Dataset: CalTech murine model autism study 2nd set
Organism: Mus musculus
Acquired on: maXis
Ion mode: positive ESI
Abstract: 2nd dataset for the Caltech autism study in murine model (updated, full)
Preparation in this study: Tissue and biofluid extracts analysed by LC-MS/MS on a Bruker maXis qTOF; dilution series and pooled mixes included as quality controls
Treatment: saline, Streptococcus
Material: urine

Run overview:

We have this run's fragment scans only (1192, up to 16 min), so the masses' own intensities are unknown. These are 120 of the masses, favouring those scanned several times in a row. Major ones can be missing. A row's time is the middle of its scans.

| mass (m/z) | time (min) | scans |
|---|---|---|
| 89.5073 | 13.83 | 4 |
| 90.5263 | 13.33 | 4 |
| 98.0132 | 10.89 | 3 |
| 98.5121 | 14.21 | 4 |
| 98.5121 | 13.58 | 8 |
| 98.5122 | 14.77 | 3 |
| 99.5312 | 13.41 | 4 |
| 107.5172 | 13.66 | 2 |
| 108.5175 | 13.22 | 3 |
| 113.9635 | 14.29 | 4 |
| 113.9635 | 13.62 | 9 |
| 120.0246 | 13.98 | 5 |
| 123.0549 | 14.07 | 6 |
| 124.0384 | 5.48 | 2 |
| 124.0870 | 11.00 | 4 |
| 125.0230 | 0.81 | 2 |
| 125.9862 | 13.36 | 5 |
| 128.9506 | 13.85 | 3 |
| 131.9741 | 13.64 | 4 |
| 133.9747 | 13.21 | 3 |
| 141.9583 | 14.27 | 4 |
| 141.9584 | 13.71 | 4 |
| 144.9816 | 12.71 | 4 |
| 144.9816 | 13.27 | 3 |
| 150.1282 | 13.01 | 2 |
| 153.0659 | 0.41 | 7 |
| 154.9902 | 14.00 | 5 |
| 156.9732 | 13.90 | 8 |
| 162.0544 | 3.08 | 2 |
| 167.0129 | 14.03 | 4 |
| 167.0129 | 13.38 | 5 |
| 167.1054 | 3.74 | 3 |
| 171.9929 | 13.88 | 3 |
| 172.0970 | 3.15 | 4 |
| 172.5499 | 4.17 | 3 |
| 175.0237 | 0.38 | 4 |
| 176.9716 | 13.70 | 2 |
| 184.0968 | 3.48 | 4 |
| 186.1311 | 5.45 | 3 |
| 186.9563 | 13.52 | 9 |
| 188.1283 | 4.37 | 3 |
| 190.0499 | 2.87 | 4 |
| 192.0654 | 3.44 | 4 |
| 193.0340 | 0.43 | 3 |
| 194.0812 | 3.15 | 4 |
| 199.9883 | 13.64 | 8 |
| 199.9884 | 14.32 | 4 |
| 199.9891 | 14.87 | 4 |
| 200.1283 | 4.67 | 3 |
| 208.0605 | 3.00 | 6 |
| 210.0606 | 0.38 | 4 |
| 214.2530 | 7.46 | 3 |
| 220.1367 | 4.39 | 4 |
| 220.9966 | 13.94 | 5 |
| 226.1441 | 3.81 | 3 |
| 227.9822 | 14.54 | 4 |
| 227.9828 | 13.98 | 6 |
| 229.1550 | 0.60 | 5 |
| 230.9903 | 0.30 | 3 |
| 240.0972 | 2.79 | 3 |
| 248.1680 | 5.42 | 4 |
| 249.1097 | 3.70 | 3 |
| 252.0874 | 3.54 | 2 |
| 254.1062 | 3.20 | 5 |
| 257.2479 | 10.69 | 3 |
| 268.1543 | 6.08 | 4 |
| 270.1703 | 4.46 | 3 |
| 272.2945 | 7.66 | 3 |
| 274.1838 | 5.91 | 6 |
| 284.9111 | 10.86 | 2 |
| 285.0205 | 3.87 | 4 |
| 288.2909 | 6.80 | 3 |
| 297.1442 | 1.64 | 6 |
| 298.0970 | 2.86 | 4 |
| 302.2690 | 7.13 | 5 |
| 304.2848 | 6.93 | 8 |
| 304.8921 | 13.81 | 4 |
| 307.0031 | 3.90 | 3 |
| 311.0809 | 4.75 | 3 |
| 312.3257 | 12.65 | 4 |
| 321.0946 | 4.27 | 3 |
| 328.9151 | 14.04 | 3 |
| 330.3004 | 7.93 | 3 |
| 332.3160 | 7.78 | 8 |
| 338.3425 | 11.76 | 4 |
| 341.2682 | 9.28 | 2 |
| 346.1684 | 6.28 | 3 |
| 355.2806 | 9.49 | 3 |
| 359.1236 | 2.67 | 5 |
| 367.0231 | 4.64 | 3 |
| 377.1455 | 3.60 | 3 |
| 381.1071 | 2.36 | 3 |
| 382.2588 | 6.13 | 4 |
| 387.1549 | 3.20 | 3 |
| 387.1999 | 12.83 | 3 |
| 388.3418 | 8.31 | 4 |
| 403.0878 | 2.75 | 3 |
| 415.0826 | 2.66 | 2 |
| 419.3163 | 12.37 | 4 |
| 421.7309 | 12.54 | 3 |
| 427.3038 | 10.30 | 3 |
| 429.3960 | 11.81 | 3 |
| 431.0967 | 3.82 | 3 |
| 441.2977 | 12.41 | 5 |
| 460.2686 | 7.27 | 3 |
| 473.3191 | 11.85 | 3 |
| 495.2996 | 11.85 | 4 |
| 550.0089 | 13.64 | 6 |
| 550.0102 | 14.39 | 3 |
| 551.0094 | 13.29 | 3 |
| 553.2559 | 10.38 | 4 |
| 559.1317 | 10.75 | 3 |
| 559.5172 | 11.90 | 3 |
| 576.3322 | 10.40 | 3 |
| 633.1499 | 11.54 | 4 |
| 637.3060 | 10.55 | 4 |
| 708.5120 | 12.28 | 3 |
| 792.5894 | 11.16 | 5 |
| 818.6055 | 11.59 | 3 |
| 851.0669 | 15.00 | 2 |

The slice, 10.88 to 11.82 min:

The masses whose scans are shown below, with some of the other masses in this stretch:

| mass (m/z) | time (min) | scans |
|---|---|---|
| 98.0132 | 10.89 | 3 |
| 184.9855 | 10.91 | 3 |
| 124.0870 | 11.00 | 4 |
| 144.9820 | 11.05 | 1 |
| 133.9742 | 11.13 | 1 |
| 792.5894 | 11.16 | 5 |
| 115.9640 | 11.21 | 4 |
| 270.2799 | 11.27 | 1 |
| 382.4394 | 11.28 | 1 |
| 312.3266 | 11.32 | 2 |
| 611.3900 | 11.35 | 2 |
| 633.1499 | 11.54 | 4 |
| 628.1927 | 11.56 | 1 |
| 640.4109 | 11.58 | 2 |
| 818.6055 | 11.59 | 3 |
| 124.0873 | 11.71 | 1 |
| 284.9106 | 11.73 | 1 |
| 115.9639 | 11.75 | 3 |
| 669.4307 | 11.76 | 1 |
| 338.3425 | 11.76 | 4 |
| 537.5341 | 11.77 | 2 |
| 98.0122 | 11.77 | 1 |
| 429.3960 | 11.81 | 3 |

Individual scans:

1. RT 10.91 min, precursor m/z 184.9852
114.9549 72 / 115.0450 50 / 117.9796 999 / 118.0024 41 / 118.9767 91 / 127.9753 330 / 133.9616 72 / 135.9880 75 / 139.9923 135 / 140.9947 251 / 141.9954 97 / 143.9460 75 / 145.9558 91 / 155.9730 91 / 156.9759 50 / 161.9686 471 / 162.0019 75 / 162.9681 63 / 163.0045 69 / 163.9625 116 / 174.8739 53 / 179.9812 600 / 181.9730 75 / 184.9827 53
Likely inorganic or metal-containing ion. Confidence 0.80.

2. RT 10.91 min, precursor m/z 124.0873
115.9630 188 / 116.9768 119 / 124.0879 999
Best ion formula, uncertain: C6H10N3+.

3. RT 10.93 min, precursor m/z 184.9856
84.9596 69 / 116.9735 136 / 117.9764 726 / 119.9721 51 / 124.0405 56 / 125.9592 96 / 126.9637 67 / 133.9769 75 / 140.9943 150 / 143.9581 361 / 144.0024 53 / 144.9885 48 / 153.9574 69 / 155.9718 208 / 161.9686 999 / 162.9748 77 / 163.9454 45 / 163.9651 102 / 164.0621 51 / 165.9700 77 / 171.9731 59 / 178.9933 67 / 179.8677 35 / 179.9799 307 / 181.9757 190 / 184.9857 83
Likely inorganic or metal-containing ion. Confidence 0.80.

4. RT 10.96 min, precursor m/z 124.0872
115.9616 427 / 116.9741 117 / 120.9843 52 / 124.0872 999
Composition C6H10N3+; not identified further. A better scan would help confirm this.

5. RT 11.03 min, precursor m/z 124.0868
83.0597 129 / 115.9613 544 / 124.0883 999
Best ion formula, uncertain: C6H10N3+. A better scan would help confirm this.

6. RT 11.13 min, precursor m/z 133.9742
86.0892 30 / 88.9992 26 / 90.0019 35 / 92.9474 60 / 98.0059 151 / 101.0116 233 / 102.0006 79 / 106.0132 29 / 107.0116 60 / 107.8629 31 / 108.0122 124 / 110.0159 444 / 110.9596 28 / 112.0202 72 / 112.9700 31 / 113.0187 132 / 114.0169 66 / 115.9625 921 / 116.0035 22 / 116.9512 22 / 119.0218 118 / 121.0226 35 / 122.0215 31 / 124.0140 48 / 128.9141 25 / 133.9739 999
Likely nickel adduct ion: NiC2H6NO2+. Confidence 0.84.

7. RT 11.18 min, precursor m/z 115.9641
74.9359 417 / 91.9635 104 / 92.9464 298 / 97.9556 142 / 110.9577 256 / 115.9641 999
Likely inorganic or metal-containing ion. A better scan would help confirm this. Confidence 0.69.

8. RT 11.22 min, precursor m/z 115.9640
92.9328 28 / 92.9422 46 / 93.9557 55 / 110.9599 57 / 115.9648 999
Likely inorganic or metal-containing ion. A better scan would help confirm this. Confidence 0.62.

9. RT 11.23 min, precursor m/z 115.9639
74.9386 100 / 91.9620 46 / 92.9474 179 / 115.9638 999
Likely inorganic or metal-containing ion. A better scan would help confirm this. Confidence 0.78.

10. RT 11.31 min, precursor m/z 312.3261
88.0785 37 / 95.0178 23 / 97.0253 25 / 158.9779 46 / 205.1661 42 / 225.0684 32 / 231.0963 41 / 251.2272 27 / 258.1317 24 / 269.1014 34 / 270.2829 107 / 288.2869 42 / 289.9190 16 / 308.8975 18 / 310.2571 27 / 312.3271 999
Best ion formula, uncertain: C20H42NO+. A better scan would help confirm this.

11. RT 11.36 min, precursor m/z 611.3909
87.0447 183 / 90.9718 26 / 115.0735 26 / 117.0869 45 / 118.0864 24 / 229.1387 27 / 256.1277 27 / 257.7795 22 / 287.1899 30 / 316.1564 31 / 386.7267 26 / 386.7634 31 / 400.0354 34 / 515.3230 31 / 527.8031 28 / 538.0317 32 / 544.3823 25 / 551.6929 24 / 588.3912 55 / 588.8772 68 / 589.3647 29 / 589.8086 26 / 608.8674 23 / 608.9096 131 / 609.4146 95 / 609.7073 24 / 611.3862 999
No confident formula. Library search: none.

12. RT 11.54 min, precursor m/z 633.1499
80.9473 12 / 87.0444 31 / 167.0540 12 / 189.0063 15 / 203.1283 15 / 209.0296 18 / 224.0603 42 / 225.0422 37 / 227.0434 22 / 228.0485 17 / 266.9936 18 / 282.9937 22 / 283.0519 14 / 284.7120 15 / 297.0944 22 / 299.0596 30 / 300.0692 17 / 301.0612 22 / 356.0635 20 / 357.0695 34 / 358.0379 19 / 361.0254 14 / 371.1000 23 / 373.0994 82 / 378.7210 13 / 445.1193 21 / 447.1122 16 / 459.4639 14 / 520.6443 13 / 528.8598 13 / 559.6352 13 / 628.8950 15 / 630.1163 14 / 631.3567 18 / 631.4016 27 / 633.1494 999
No confident formula. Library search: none.

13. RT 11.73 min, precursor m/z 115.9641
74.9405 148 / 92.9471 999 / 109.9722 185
Likely inorganic or metal-containing ion. A better scan would help confirm this. Confidence 0.78.

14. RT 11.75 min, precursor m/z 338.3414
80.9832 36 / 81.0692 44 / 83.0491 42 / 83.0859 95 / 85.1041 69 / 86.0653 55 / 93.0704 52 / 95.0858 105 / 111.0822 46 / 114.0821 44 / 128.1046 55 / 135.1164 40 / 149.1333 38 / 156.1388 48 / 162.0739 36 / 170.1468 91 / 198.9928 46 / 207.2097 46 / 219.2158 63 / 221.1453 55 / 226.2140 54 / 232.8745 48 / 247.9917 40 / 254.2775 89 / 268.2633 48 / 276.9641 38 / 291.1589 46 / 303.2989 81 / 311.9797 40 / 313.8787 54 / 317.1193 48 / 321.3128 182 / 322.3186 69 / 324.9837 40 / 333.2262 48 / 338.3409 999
Best ion formula, uncertain: C22H44NO+.

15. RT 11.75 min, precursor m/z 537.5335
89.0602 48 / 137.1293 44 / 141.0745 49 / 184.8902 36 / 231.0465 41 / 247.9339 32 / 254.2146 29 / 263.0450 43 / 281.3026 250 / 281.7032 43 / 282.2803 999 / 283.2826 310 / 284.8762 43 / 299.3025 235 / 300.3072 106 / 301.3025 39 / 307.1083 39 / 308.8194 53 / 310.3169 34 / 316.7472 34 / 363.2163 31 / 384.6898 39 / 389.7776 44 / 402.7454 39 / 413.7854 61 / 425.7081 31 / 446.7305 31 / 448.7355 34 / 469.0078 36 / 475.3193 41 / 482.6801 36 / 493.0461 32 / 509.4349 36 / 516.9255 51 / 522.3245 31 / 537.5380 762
Best ion formula, uncertain: C34H69N2O2+. Confidence 0.58.
Structure candidates for C34H68N2O2 [M+H]+, most likely first: N-[2-(hexadecanoylamino)ethyl]hexadecanamide, CCCCCCCCCCCCCCCC(=O)NCCNC(=O)CCCCCCCCCCCCCCC (0.37); none of these (0.63)
Peak assignments: 537.5380: precursor; 282.2803: C18H36NO+

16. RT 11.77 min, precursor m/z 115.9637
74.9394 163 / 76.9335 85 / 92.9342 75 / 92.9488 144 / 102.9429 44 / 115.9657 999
Likely inorganic or metal-containing ion. A better scan would help confirm this. Confidence 0.78.

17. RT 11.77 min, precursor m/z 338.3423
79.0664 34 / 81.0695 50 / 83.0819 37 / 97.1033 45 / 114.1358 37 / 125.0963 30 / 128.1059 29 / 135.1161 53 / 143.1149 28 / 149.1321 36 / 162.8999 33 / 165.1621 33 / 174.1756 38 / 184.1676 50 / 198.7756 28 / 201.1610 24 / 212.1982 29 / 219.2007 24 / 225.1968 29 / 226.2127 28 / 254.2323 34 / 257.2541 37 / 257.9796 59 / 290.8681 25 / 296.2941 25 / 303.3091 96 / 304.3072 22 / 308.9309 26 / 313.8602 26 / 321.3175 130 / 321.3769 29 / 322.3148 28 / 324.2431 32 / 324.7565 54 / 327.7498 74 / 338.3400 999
A weak lead: FA 22:1 amide, C22H43NO, [M+H]+.

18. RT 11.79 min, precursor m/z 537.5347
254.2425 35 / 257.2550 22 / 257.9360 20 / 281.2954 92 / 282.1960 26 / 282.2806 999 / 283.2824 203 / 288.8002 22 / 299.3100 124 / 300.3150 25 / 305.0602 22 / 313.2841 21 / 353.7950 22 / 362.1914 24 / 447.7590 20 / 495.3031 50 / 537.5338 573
Tentatively N-[2-(hexadecanoylamino)ethyl]hexadecanamide, CCCCCCCCCCCCCCCC(=O)NCCNC(=O)CCCCCCCCCCCCCCC or a related isomer (C34H68N2O2, [M+H]+). Confidence 0.64. Likely class: Fatty Acyls. A better scan would help confirm this.
Peak assignments: 537.5338: precursor; 282.2806: C18H36NO+; 281.2954: C18H37N2+

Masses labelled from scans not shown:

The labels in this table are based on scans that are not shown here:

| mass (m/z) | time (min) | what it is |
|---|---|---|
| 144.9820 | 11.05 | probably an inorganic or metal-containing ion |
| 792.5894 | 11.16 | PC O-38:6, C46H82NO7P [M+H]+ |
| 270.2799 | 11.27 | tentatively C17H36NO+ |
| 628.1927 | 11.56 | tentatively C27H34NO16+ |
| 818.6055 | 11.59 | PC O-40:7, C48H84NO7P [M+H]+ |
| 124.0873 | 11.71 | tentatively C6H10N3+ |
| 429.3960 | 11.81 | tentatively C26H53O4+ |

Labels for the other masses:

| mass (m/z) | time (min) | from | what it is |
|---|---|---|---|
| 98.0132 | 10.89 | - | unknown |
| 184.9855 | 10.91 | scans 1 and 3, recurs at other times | probably an inorganic or metal-containing ion (perhaps background, or a peak's tail) |
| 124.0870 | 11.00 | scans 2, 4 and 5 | tentatively C6H10N3+ |
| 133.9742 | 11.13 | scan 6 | probably a nickel adduct ion |
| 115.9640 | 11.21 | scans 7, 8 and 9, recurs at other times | probably an inorganic or metal-containing ion (perhaps background, or a peak's tail) |
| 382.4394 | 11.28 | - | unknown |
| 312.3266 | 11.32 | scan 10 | tentatively C20H42NO+ |
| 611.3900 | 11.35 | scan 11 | unknown |
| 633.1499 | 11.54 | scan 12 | unknown |
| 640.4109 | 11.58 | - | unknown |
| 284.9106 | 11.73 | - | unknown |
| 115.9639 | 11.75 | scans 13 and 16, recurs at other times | probably an inorganic or metal-containing ion (perhaps background, or a peak's tail) |
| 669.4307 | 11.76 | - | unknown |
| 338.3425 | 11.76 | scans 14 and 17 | tentatively FA 22:1 amide, C22H43NO [M+H]+, usually a lab contaminant |
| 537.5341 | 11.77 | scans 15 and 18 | tentatively N-[2-(hexadecanoylamino)ethyl]hexadecanamide or an isomer, C34H68N2O2 [M+H]+, usually a lab contaminant |
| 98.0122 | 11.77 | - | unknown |